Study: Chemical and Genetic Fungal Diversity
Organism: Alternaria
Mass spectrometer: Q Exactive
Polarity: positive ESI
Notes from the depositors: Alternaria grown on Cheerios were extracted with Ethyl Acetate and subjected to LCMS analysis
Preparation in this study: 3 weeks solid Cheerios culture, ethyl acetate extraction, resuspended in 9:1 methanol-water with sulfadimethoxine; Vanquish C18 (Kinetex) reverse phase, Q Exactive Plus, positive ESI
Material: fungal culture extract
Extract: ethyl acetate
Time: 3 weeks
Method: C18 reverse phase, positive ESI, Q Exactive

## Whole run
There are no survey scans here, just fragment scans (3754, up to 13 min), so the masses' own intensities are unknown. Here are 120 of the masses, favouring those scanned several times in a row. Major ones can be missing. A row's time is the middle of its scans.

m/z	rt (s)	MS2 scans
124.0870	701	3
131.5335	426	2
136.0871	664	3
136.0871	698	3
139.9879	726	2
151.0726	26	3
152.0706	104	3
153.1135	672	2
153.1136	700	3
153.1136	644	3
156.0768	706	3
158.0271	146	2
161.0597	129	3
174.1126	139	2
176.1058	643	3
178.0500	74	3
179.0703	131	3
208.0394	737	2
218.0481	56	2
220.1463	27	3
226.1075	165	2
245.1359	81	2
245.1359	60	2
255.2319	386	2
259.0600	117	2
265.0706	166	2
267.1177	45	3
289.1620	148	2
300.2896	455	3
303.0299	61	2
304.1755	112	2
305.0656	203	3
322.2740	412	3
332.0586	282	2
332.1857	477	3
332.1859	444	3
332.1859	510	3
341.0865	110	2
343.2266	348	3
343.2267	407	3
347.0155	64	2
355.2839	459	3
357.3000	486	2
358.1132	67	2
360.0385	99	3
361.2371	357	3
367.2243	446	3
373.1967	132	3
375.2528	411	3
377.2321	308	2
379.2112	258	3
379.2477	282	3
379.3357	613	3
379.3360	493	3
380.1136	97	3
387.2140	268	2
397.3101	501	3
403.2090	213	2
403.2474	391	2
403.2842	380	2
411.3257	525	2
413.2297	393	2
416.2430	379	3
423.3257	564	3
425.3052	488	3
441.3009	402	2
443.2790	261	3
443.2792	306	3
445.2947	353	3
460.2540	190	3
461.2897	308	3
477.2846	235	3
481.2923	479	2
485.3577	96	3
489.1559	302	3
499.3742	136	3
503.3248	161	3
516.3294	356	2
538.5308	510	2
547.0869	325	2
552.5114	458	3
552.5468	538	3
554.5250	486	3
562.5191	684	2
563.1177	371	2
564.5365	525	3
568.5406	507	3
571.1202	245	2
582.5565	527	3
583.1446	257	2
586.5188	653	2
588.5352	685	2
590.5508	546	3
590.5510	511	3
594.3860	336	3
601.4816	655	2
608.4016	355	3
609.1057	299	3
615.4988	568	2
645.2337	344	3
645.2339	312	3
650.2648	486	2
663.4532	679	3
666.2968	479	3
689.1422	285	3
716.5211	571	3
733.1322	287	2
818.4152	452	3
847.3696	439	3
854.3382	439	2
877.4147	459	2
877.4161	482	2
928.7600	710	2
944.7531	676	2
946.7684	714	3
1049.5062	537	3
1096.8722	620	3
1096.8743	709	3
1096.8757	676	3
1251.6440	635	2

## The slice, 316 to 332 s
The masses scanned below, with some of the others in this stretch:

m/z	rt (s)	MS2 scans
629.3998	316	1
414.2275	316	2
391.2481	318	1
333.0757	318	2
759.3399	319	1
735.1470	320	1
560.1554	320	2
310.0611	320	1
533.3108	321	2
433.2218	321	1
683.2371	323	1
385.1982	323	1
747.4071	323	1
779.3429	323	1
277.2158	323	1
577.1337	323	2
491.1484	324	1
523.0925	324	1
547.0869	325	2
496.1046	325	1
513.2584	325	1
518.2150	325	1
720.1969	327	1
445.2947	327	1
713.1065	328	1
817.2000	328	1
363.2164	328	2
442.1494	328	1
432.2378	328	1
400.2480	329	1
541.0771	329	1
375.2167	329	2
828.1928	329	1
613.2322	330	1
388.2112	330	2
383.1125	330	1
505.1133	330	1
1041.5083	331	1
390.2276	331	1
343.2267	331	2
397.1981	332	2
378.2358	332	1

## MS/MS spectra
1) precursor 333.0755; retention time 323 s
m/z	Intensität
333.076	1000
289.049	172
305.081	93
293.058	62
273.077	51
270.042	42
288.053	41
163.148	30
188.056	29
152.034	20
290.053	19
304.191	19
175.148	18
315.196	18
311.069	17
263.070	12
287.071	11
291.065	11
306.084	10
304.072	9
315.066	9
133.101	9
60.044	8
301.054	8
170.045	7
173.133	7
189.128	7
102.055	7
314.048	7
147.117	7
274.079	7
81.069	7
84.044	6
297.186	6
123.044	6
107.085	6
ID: Ion C20H13O5+, likely [M+H]+ of C20H12O5; structure open.

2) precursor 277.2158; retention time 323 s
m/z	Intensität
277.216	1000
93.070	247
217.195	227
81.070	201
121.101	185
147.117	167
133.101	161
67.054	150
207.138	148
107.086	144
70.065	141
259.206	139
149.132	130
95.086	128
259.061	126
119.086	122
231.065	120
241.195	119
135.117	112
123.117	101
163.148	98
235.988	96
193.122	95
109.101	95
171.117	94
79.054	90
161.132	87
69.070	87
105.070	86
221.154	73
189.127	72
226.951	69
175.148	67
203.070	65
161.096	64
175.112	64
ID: Precursor loses H2O to 259.206, 2 H2O to 241.195, C4H8 to 221.154, C2H4O2 to 217.195. Low-mass fragments fit 163.148 C12H19+, 161.132 C12H17+, 149.132 C11H17+, 147.117 C11H15+, 135.117 C10H15+, 133.101 C10H13+, 123.117 C9H15+, 121.101 C9H13+, 119.086 C9H11+, 109.101 C8H13+, 107.086 C8H11+, 105.070 C8H9+, 95.086 C7H11+, 93.070 C7H9+, 81.070 C6H9+, 79.054 C6H7+, 70.065 C4H8N+, 69.070 C5H9+, 67.054 C5H7+. Possible markers: 70.065 (proline immonium). No formula scored well. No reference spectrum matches.

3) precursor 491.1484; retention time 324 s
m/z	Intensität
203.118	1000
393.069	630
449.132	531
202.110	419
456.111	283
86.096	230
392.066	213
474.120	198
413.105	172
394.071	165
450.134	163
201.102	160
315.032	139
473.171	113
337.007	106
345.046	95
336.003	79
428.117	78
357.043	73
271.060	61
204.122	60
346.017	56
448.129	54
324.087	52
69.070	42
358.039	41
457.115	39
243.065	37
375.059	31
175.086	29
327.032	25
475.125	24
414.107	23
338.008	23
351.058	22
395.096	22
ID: Likely metal adduct ion. Estimated probability 0.55.

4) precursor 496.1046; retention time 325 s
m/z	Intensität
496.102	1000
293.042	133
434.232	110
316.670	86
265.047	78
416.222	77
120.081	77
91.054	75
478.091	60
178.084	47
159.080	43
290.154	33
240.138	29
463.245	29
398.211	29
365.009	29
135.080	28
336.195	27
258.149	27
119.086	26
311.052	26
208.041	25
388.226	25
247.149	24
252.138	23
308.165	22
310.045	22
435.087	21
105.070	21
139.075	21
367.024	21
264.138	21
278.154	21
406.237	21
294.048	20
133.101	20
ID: Low-mass fragments fit 139.075 C8H11O2+, 135.080 C9H11O+, 133.101 C10H13+, 120.081 C8H10N+, 119.086 C9H11+, 105.070 C8H9+, 91.054 C7H7+. Possible markers: 120.081 (phenylalanine immonium), 91.054 (benzyl or tropylium). No formula scored well. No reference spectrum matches.

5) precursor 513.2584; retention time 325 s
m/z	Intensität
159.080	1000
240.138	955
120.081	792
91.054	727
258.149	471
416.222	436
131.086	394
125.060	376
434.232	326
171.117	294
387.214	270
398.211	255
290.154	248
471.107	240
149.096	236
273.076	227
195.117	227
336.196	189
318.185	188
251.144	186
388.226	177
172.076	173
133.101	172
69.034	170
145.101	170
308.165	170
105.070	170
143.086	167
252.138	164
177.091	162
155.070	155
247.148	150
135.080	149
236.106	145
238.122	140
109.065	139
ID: C28H33NO7, [M+NH4]+: Cytochalasine or an isomer (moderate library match). CC1CC=CC2C3OC3(C)C(C)C3C(Cc4ccccc4)NC(=O)C23OC(=O)OC=CC(C)(O)C1=O.
Peak assignments: 434.232 C27H32NO4+ loss of CH5NO3 | 416.222 C27H30NO3+ | 398.211 C27H28NO2+ | 388.226 C26H30NO2+ | 336.196 C22H26NO2+ | 318.185 C22H24NO+ | 308.165 C20H22NO2+ | 290.154 C20H20NO+ | 258.149 C16H20NO2+ | 247.148 C19H19+ | 240.138 C16H18NO+ | 195.117 C15H15+ | 172.076 C11H10NO+ | 171.117 C13H15+ | 159.080 C11H11O+ | 155.070 C8H11O3+ | 145.101 C11H13+ | 143.086 C11H11+ | 131.086 C10H11+ | 125.060 C7H9O2+ | 120.081 C8H10N+ | 105.070 C8H9+ | 91.054 C7H7+ | 69.034 C4H5O+

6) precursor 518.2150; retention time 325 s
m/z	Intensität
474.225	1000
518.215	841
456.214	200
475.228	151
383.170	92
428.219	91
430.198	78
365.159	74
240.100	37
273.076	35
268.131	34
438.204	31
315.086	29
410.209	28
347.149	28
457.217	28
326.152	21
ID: Comes out with scan 5, and the two masses fit one molecule, C28H33NO7, as [M+NH4]+ there and [M+Na]+ here. So this ion is probably C28H33NNaO7+.
Peak assignments: 518.215 precursor | 474.225 C27H33NNaO5+ loss of CO2 | 456.214 C27H31NNaO4+ loss of CH2O3 | 430.198 C25H29NNaO4+ loss of C3H4O3 | 428.219 C26H31NNaO3+ loss of C2H2O4 | 365.159 C19H25O7+

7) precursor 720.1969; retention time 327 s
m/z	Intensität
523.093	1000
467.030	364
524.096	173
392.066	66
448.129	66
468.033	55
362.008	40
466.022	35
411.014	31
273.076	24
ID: No formula scored well. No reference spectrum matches.

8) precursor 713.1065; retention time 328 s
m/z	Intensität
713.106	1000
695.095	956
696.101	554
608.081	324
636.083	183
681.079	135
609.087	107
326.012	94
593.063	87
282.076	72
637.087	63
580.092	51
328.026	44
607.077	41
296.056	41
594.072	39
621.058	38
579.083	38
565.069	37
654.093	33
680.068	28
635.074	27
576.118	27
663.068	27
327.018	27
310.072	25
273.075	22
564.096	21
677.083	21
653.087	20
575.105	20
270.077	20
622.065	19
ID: Precursor loses H2O to 695.095, CH4O to 681.079. No formula scored well. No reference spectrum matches.

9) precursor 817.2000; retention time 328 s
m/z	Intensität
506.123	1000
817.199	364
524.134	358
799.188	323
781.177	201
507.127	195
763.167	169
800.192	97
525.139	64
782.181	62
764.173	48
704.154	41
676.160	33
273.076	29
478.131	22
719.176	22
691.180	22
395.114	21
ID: Precursor loses H2O to 799.188, 2 H2O to 781.177, 3 H2O to 763.167. No formula scored well. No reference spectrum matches.

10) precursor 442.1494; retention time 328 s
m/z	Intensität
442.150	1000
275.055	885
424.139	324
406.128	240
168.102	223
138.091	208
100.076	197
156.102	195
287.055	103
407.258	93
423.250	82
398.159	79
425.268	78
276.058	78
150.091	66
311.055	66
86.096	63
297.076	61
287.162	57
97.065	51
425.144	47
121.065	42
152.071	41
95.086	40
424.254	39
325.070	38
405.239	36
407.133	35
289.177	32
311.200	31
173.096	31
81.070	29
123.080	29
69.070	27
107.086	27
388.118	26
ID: Tentative composition C23H24NO8+. Estimated probability 0.53.
Peak assignments: 442.150 precursor | 424.139 C23H22NO7+ loss of H2O | 406.128 C23H20NO6+ loss of 2 H2O | 398.159 C22H24NO6+ loss of CO2 | 325.070 C18H13O6+ | 311.055 C17H11O6+ | 297.076 C17H13O5+ | 287.055 C15H11O6+ | 275.055 C14H11O6+ | 168.102 C9H14NO2+ | 156.102 C8H14NO2+ | 152.071 C8H10NO2+ | 150.091 C9H12NO+ | 138.091 C8H12NO+ | 121.065 C8H9O+ | 100.076 C5H10NO+ | 97.065 C6H9O+ | 95.086 C7H11+ | 86.096 C5H12N+

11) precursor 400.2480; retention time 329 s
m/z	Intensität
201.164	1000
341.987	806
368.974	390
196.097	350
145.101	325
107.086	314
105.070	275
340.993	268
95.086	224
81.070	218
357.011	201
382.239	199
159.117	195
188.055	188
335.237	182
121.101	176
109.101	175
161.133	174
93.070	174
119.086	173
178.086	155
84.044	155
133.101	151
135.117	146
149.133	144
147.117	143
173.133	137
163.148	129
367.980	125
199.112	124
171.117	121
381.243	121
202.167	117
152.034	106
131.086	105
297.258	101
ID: Likely Altersetin, CC=CC=CC1C=CC2CC(C)CCC2C1(C)C(O)=C1C(=O)NC(C(C)O)C1=O (C24H33NO4, [M+H]+). Estimated probability 0.74. Class: Pyrrolines.
Peak assignments: 297.258 C22H33+ | 201.164 C15H21+ | 199.112 C14H15O+ | 196.097 C10H14NO3+ | 178.086 C10H12NO2+ | 173.133 C13H17+ | 171.117 C13H15+ | 163.148 C12H19+ | 161.133 C12H17+ | 159.117 C12H15+ | 152.034 C7H6NO3+ | 149.133 C11H17+ | 147.117 C11H15+ | 145.101 C11H13+ | 135.117 C10H15+ | 133.101 C10H13+ | 131.086 C10H11+ | 121.101 C9H13+ | 119.086 C9H11+ | 109.101 C8H13+ | 107.086 C8H11+ | 105.070 C8H9+ | 95.086 C7H11+ | 93.070 C7H9+ | 84.044 C4H6NO+ | 81.070 C6H9+
Structure candidates for C24H33NO4 [M+H]+, most likely first: Altersetin, CC=CC=CC1C=CC2CC(C)CCC2C1(C)C(O)=C1C(=O)NC(C(C)O)C1=O 0.74 | CC=CC=CC1C=CC2CC(C)CCC2C1(C)C(O)=C1C(=O)C(CO)N(C)C1=O 0.10 | not listed 0.16

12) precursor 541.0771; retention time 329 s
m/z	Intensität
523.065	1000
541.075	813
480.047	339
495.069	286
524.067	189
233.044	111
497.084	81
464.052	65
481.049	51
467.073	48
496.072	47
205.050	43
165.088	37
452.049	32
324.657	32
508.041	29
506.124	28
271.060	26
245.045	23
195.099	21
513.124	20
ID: Ion C29H17O11+, likely [M+H]+ of C29H16O11; structure open. Estimated probability 0.80.
Peak assignments: 541.075 precursor | 523.065 C29H15O10+ loss of H2O

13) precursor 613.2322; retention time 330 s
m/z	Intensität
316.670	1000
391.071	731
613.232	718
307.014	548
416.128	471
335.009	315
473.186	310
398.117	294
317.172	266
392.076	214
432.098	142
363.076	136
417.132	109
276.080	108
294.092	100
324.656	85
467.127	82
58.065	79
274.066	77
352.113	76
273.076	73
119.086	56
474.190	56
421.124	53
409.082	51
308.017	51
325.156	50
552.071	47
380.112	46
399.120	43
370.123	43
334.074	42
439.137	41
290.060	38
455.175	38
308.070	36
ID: Low-mass fragments fit 119.086 C9H11+, 58.065 C3H8N+. No formula scored well. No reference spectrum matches.

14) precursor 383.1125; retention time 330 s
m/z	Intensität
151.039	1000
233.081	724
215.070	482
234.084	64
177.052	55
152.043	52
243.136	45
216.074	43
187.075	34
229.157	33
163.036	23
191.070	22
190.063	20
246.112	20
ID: Tentatively mitorubrin, CC=CC1=CC2=CC(=O)C(C)(OC(=O)c3c(C)cc(O)cc3O)C(=O)C2=CO1 (C21H18O7, [M+H]+). Estimated probability 0.56.
Peak assignments: 233.081 C13H13O4+ | 215.070 C13H11O3+ | 151.039 C8H7O3+
Structure candidates, most likely first: mitorubrin, CC=CC1=CC2=CC(=O)C(C)(OC(=O)c3c(C)cc(O)cc3O)C(=O)C2=CO1 as [M+H]+ 0.56 | Purpurquinone C, CC=CC1=CC2=CC(=O)C(C)(OC(=O)c3c(C)cc(O)cc3O)C(=O)C2(O)CO1 as [M+H-H2O]+ 0.03 | Talaraculone F, Cc1cc(O)cc(O)c1C(=O)OC1C2=COC(C=CCO)=CC2=CC(=O)C1(C)O as [M+H-H2O]+ 0.03 | not listed 0.38

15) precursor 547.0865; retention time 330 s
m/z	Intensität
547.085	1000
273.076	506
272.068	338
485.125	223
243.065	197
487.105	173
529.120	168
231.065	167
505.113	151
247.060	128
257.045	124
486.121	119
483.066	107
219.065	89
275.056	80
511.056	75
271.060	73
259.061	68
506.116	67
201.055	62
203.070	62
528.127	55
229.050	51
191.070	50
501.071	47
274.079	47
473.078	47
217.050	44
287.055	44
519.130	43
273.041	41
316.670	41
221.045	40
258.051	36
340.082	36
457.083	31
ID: Ion C28H19O12+, likely [M+H]+ of C28H18O12; structure open.

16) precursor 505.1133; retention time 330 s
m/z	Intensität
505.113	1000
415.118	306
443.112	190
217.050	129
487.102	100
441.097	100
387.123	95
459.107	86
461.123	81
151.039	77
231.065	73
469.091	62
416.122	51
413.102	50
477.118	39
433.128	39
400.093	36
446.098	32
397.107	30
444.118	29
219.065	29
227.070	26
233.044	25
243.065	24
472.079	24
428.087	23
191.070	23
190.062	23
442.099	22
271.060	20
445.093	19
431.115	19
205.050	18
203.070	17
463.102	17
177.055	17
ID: The ion is C27H21O10+. Estimated probability 0.97.
Peak assignments: 505.113 precursor | 487.102 C27H19O9+ loss of H2O | 477.118 C26H21O9+ loss of CO | 469.091 C27H17O8+ loss of 2 H2O | 463.102 C25H19O9+ loss of C2H2O | 461.123 C26H21O8+ loss of CO2 | 459.107 C26H19O8+ loss of CH2O2 | 445.093 C25H17O8+ loss of C2H4O2 | 443.112 C26H19O7+ loss of CH2O3 | 441.097 C26H17O7+ loss of CH2O2 + H2O | 433.128 C25H21O7+ loss of C2O3 | 415.118 C25H19O6+ loss of C2H2O4 | 413.102 C25H17O6+ loss of C2H4O4 | 400.093 C24H16O6+• | 397.107 C25H17O5+ | 387.123 C24H19O5+ | 271.060 C15H11O5+ | 243.065 C14H11O4+ | 233.044 C12H9O5+ | 231.065 C13H11O4+ | 227.070 C14H11O3+ | 219.065 C12H11O4+ | 217.050 C12H9O4+ | 205.050 C11H9O4+ | 203.070 C12H11O3+ | 191.070 C11H11O3+ | 177.055 C10H9O3+ | 151.039 C8H7O3+

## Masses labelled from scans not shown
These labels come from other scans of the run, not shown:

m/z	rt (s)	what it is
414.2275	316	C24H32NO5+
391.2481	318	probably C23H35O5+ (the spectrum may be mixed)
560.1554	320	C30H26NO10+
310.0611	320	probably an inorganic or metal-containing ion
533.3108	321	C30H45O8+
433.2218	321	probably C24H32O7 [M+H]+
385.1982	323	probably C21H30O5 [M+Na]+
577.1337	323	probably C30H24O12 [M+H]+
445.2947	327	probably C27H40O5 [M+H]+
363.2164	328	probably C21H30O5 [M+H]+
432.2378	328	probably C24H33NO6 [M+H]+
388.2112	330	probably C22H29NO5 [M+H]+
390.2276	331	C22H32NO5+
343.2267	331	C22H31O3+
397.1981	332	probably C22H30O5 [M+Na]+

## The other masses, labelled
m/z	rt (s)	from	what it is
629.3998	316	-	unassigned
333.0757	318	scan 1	probably C20H12O5 [M+H]+
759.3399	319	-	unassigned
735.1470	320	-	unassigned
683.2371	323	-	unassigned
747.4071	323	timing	probably [2M+Na]+ of the molecule that gives 385.1982 (C21H30O5)
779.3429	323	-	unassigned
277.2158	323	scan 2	unassigned
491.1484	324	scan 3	probably a metal adduct ion
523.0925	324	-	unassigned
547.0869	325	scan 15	probably C28H18O12 [M+H]+
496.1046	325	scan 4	unassigned
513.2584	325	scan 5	tentatively Cytochalasine or an isomer, C28H33NO7 [M+NH4]+
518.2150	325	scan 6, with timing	probably [M+Na]+ of the molecule that gives 513.2584 (tentatively Cytochalasine or an isomer)
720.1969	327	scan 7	unassigned
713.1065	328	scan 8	unassigned
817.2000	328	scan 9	unassigned
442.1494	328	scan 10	tentatively C23H24NO8+
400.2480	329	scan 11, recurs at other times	likely Altersetin, C24H33NO4 [M+H]+ (perhaps background, or a peak's tail)
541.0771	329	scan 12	probably C29H16O11 [M+H]+
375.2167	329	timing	probably [M+H]+ of the molecule that gives 397.1981 (C22H30O5)
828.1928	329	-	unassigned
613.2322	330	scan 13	unassigned
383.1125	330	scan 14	tentatively mitorubrin, C21H18O7 [M+H]+
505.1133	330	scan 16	C27H21O10+
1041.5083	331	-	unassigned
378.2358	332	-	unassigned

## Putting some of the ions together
- At 323 s, 2 masses probably come from one molecule, C21H30O5: 385.1982 [M+Na]+ and 747.4071 [2M+Na]+.
- At 325 s, 2 masses probably come from one molecule, tentatively Cytochalasine or an isomer (C28H33NO7): 513.2584 [M+NH4]+ and 518.2150 [M+Na]+.
- At 332 s, 2 masses probably come from one molecule, C22H30O5: 397.1981 [M+Na]+ and 375.2167 [M+H]+.